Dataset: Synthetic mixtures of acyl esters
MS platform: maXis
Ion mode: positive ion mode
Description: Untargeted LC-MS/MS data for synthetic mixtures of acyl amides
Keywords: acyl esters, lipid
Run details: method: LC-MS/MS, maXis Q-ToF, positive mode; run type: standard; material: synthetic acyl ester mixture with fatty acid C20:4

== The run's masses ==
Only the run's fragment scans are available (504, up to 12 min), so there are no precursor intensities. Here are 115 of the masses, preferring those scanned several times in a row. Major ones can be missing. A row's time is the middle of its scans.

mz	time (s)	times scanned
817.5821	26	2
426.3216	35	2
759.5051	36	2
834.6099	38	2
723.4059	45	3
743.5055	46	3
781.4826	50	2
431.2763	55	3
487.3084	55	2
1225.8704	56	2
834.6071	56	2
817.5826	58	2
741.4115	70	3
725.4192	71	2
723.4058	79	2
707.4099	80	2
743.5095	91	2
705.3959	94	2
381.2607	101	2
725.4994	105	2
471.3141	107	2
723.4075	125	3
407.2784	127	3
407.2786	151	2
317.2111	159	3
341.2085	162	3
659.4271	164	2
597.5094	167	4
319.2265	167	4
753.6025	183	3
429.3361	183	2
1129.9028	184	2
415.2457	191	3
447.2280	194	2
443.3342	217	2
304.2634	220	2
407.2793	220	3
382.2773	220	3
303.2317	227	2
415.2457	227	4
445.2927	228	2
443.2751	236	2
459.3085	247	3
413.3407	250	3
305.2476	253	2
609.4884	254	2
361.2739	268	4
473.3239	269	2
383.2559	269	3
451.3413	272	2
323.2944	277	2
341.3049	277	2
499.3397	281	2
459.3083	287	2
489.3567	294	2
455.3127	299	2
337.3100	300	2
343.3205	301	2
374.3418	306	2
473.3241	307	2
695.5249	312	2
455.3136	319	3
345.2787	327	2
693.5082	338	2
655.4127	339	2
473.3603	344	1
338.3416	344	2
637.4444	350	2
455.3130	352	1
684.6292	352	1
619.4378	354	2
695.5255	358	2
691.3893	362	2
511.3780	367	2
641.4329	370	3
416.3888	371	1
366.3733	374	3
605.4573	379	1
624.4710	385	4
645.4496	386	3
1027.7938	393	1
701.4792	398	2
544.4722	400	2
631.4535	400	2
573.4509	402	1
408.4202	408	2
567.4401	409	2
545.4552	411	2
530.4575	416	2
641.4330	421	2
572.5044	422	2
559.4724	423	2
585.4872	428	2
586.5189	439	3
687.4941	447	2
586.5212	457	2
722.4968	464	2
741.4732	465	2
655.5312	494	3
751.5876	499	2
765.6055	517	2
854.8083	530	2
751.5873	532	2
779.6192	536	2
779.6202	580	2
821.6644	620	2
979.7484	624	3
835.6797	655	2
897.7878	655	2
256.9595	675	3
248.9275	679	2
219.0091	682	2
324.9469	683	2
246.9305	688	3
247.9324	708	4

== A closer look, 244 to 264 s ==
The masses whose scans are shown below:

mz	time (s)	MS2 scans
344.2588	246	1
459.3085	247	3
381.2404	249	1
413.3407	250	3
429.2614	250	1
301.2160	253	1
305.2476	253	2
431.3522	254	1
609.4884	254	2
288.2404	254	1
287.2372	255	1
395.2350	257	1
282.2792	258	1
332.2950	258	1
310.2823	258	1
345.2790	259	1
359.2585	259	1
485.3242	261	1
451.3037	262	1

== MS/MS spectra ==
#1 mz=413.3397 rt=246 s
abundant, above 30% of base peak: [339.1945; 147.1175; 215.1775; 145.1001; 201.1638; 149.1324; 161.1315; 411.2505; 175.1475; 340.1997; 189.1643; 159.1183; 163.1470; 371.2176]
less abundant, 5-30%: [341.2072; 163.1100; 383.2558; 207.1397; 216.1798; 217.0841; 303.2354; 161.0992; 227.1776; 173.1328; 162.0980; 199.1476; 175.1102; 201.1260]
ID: Best ion formula, uncertain: C28H45O2+. This scan alone may not settle the call.

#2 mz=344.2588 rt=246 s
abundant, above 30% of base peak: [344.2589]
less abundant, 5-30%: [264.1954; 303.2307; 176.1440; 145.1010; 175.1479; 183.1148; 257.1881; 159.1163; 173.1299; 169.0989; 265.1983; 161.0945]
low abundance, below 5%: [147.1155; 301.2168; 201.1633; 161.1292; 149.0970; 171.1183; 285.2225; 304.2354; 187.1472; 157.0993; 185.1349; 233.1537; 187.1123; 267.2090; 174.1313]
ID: Best ion formula, uncertain: C22H34NO2+.

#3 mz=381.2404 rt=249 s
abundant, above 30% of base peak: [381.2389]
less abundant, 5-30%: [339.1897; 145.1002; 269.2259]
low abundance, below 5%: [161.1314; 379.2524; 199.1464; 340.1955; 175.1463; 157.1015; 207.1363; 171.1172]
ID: Best ion formula, uncertain: C23H34NaO3+. This ion alone may not settle the call.

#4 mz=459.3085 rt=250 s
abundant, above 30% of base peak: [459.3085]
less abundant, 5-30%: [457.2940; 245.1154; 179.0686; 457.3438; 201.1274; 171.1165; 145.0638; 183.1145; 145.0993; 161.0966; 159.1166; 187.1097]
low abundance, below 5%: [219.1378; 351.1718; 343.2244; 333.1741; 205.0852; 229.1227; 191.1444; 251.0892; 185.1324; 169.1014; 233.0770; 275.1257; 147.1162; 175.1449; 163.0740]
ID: Fragments with one fitting formula: 171.1165 C13H15+, 147.1162 C11H15+. No formula scored well. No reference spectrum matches.

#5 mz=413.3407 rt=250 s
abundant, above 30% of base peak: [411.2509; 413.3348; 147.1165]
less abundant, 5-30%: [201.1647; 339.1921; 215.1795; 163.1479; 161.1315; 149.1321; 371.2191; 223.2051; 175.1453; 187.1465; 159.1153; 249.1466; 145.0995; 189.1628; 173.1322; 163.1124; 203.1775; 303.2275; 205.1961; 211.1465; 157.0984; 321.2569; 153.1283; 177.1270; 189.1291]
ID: Ion C28H45O2+, likely [M+H]+ of C28H44O2; structure open.

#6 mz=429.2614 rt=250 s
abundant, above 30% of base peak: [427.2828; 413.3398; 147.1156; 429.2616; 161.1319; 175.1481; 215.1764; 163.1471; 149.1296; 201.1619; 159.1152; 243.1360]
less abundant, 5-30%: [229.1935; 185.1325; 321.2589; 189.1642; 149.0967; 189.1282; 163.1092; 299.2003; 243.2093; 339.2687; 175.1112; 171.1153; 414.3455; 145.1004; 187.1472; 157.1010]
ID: Best ion formula, uncertain: C24H38NaO5+.
Fragment ions: 429.2616 C24H38NaO5+ precursor; 299.2003 C20H27O2+; 243.2093 C18H27+; 229.1935 C17H25+; 187.1472 C14H19+; 185.1325 C14H17+; 175.1481 C13H19+; 175.1112 C12H15O+; 171.1153 C13H15+; 163.1471 C12H19+; 163.1092 C9H16NaO+; 147.1156 C11H15+

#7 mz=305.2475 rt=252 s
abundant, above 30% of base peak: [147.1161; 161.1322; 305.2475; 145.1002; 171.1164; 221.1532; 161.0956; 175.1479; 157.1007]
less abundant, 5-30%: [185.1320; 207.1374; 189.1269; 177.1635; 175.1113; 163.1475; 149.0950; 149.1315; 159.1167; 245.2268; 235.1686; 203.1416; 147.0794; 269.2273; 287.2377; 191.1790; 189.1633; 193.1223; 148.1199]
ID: The ion is C20H33O2+.
Fragment ions: 305.2475 C20H33O2+ precursor; 235.1686 C15H23O2+; 221.1532 C14H21O2+; 207.1374 C13H19O2+; 203.1416 C14H19O+; 193.1223 C12H17O2+; 191.1790 C14H23+; 189.1633 C14H21+; 189.1269 C13H17O+; 177.1635 C13H21+; 175.1479 C13H19+; 175.1113 C12H15O+; 163.1475 C12H19+; 161.0956 C11H13O+; 149.0950 C10H13O+; 147.1161 C11H15+; 147.0794 C10H11O+

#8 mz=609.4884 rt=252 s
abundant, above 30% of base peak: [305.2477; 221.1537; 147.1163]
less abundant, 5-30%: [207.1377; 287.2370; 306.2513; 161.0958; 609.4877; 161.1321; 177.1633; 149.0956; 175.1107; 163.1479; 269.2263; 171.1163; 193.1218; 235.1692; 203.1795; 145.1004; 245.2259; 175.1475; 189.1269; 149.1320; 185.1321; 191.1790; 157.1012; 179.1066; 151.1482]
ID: Best ion formula, uncertain: C40H65O4+.
Fragment ions: 609.4877 C40H65O4+ precursor; 305.2477 C20H33O2+; 287.2370 C20H31O+; 269.2263 C20H29+; 245.2259 C18H29+; 235.1692 C15H23O2+; 221.1537 C14H21O2+; 207.1377 C13H19O2+; 203.1795 C15H23+; 193.1218 C12H17O2+; 191.1790 C14H23+; 189.1269 C13H17O+; 185.1321 C14H17+; 179.1066 C11H15O2+; 177.1633 C13H21+; 175.1475 C13H19+; 175.1107 C12H15O+; 171.1163 C13H15+; 163.1479 C12H19+; 161.0958 C11H13O+; 151.1482 C11H19+; 149.0956 C10H13O+; 147.1163 C11H15+

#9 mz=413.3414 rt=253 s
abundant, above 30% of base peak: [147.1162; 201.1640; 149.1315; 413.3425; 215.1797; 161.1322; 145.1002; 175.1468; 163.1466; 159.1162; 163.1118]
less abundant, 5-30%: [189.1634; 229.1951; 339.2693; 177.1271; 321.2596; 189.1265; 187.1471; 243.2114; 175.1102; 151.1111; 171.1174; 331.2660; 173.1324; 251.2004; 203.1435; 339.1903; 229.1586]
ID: Fragments with one fitting formula: 173.1324 C13H17+, 163.1118 C11H15O+, 151.1111 C10H15O+, 147.1162 C11H15+. No formula scored well. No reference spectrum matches.

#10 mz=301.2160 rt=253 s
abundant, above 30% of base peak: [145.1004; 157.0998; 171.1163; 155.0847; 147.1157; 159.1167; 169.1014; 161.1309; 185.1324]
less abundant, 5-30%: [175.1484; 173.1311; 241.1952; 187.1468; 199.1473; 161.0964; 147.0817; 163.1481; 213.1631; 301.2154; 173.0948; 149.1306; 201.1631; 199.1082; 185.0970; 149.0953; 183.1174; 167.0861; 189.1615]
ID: The ion is C20H29O2+.
Fragment ions: 301.2154 C20H29O2+ precursor; 241.1952 C18H25+; 213.1631 C16H21+; 201.1631 C15H21+; 199.1473 C15H19+; 187.1468 C14H19+; 185.1324 C14H17+; 175.1484 C13H19+; 173.1311 C13H17+; 173.0948 C12H13O+; 171.1163 C13H15+; 169.1014 C13H13+; 163.1481 C12H19+; 161.0964 C11H13O+; 155.0847 C12H11+; 149.0953 C10H13O+; 147.1157 C11H15+

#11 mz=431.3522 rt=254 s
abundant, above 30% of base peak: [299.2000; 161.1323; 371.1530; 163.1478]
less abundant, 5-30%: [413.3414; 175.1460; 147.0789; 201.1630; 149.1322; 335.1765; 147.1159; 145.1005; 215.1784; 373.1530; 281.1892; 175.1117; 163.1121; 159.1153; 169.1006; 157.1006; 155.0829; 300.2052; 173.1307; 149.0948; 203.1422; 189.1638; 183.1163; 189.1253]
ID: The ion is C28H47O3+.
Fragment ions: 413.3414 C28H45O2+; 215.1784 C16H23+; 203.1422 C14H19O+; 201.1630 C15H21+; 189.1638 C14H21+; 183.1163 C14H15+; 175.1117 C12H15O+; 169.1006 C13H13+; 163.1478 C12H19+; 163.1121 C11H15O+; 149.0948 C10H13O+; 147.1159 C11H15+

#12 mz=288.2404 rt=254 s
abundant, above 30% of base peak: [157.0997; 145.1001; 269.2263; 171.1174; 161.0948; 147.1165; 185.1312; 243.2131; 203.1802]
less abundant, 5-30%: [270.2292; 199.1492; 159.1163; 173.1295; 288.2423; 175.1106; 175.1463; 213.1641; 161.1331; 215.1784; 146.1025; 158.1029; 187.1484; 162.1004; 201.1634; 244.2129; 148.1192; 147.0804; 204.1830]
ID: The ion is C20H31O+. What was isolated is the M+1 isotope of that ion.

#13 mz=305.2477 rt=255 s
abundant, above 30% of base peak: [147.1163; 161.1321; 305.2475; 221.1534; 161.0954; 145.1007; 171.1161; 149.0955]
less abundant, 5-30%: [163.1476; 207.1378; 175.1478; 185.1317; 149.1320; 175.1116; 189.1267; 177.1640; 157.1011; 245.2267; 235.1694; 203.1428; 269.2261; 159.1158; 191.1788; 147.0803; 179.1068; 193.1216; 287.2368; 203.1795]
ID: Tentative: FA 20:4 (C20H32O2, [M+H]+). Compound class: fatty acid.
Fragment ions: 305.2475 C20H33O2+ precursor; 287.2368 C20H31O+; 269.2261 C20H29+; 235.1694 C15H23O2+; 221.1534 C14H21O2+; 207.1378 C13H19O2+; 203.1795 C15H23+; 203.1428 C14H19O+; 193.1216 C12H17O2+; 191.1788 C14H23+; 189.1267 C13H17O+; 179.1068 C11H15O2+; 177.1640 C13H21+; 175.1478 C13H19+; 175.1116 C12H15O+; 163.1476 C12H19+; 149.0955 C10H13O+; 147.1163 C11H15+

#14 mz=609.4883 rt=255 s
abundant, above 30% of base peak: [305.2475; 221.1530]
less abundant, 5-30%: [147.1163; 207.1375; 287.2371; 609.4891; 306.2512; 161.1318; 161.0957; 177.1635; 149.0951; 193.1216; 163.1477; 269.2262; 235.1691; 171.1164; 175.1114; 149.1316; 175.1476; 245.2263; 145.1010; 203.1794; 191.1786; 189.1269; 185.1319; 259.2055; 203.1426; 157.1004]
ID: Appears at about the same time as scan 13, and the two masses fit one molecule, C20H32O2, as [M+H]+ there and [2M+H]+ here. The ion is then C40H65O4+.
Fragment ions: 609.4891 C40H65O4+ precursor; 305.2475 C20H33O2+; 287.2371 C20H31O+; 269.2262 C20H29+; 259.2055 C18H27O+; 245.2263 C18H29+; 235.1691 C15H23O2+; 221.1530 C14H21O2+; 207.1375 C13H19O2+; 203.1794 C15H23+; 203.1426 C14H19O+; 193.1216 C12H17O2+; 191.1786 C14H23+; 189.1269 C13H17O+; 185.1319 C14H17+; 177.1635 C13H21+; 175.1476 C13H19+; 175.1114 C12H15O+; 171.1164 C13H15+; 163.1477 C12H19+; 161.0957 C11H13O+; 149.0951 C10H13O+; 147.1163 C11H15+

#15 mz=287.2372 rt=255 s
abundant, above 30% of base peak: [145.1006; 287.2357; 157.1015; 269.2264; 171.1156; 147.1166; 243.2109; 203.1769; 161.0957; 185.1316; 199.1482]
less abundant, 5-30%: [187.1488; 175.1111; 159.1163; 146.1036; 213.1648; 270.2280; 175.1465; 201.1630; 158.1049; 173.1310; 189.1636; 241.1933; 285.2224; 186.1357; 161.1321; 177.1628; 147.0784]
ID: Appears at about the same time as scan 13, and the two masses fit one molecule, C20H32O2, as [M+H]+ there and [M+H-H2O]+ here. So this ion is probably C20H31O+.
Fragment ions: 287.2357 C20H31O+ precursor; 269.2264 C20H29+; 243.2109 C18H27+; 241.1933 C18H25+; 201.1630 C15H21+; 199.1482 C15H19+; 189.1636 C14H21+; 185.1316 C14H17+; 177.1628 C13H21+; 175.1465 C13H19+; 175.1111 C12H15O+; 173.1310 C13H17+; 171.1156 C13H15+; 161.0957 C11H13O+; 147.1166 C11H15+

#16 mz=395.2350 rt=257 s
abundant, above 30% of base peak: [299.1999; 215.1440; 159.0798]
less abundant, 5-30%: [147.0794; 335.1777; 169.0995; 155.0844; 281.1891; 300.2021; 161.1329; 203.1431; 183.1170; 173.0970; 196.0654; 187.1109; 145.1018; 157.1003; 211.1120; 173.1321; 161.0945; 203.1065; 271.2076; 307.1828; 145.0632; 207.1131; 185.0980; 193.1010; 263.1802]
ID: Fragments with one fitting formula: 173.1321 C13H17+, 155.0844 C12H11+. No formula scored well. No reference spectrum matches.

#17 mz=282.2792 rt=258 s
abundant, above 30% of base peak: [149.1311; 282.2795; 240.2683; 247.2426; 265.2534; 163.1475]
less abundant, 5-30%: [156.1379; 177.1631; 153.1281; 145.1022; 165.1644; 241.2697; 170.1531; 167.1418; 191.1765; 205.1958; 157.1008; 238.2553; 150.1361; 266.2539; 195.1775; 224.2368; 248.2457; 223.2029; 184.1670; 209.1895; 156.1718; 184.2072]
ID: Best ion formula, uncertain: C18H36NO+. This scan alone may not settle the call.

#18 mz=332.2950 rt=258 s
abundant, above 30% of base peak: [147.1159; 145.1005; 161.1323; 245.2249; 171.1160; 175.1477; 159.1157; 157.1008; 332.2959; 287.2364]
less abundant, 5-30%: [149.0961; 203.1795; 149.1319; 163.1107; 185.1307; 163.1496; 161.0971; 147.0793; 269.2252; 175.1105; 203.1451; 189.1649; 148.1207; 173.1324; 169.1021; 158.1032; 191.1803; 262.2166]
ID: Tentatively the lipid FA 20:4 amide of dimethylamine (C22H37NO, [M+H]+).
Fragment ions: 332.2959 C22H38NO+ precursor; 287.2364 C20H31O+; 269.2252 C20H29+; 262.2166 C17H28NO+; 245.2249 C18H29+; 203.1795 C15H23+; 175.1477 C13H19+; 175.1105 C12H15O+; 173.1324 C13H17+; 171.1160 C13H15+; 163.1107 C11H15O+; 149.0961 C10H13O+; 147.1159 C11H15+; 147.0793 C10H11O+

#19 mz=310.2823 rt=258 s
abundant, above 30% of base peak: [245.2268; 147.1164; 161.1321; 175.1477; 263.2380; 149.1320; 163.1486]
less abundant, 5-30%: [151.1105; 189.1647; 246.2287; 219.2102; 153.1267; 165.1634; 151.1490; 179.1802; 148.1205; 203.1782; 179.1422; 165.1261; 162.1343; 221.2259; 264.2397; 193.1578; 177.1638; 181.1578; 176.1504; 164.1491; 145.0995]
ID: Best ion formula, uncertain: C20H37O2+. Likely class: Fatty Acyls. What was isolated is the M+1 isotope of that ion.

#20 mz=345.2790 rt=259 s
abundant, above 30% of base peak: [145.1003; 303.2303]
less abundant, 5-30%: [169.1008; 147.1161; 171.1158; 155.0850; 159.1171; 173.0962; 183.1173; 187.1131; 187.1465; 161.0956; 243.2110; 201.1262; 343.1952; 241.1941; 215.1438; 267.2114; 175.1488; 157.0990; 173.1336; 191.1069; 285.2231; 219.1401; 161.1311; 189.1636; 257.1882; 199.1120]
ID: Tentatively the lipid FA 20:5 ester of isopropanol (C23H36O2, [M+H]+).
Fragment ions: 303.2303 C20H31O2+; 257.1882 C18H25O+; 243.2110 C18H27+; 241.1941 C18H25+; 201.1262 C14H17O+; 191.1069 C12H15O2+; 189.1636 C14H21+; 173.0962 C12H13O+; 171.1158 C13H15+; 169.1008 C13H13+; 161.0956 C11H13O+; 155.0850 C12H11+; 147.1161 C11H15+

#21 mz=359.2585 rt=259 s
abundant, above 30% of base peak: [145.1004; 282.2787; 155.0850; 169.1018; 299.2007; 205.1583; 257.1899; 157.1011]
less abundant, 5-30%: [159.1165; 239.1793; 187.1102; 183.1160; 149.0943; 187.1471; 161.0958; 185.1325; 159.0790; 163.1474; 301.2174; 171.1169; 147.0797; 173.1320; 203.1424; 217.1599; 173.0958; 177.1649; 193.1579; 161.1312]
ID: Best ion formula, uncertain: C23H35O3+.
Fragment ions: 299.2007 C20H27O2+; 257.1899 C18H25O+; 239.1793 C18H23+; 205.1583 C14H21O+; 203.1424 C14H19O+; 193.1579 C13H21O+; 187.1471 C14H19+; 187.1102 C13H15O+; 185.1325 C14H17+; 183.1160 C14H15+; 173.1320 C13H17+; 173.0958 C12H13O+; 171.1169 C13H15+; 163.1474 C12H19+; 161.0958 C11H13O+; 159.0790 C11H11O+; 155.0850 C12H11+; 147.0797 C10H11O+

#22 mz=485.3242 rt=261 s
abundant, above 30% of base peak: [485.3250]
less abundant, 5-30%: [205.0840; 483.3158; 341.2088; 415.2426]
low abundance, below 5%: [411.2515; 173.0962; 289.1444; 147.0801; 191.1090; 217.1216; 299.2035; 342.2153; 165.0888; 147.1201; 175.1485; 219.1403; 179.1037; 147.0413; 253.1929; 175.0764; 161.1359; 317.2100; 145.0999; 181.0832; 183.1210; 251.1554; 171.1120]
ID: The ion is C28H46NaO5+. This ion alone may not settle the call.

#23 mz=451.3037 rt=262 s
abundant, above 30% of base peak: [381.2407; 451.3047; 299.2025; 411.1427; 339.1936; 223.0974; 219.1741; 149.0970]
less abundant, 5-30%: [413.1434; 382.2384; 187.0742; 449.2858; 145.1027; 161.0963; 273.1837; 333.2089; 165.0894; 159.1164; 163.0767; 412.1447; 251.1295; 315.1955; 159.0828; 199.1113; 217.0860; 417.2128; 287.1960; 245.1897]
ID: Best ion formula, uncertain: C24H44NaO6+. This scan alone may not settle the call.

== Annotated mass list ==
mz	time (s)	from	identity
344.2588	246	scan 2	tentatively C22H34NO2+
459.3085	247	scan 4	no label
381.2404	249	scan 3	tentatively C23H34NaO3+
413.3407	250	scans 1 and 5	probably C28H44O2 [M+H]+
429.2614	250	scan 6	tentatively C24H38NaO5+
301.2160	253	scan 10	C20H29O2+
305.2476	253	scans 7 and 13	tentatively FA 20:4 or an isomer, C20H32O2 [M+H]+
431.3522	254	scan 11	C28H47O3+
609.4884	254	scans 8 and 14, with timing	probably [2M+H]+ of the molecule that gives 305.2476 (tentatively FA 20:4 or an isomer)
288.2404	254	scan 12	perhaps an isotope peak of C20H31O+
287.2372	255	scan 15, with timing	probably [M+H-H2O]+ of the molecule that gives 305.2476 (tentatively FA 20:4 or an isomer)
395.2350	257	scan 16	no label
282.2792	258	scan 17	tentatively C18H36NO+
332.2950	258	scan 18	tentatively FA 20:4 amide of dimethylamine, C22H37NO [M+H]+
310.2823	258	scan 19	perhaps an isotope peak of C20H37O2+
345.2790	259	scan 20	tentatively FA 20:5 ester of isopropanol, C23H36O2 [M+H]+
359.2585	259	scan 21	tentatively C23H35O3+
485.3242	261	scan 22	probably C28H46NaO5+
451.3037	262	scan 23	tentatively C24H44NaO6+

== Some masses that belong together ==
- At 253 s, 3 masses probably come from one molecule, tentatively FA 20:4 or an isomer (C20H32O2): 305.2476 [M+H]+, 287.2372 [M+H-H2O]+ and 609.4884 [2M+H]+.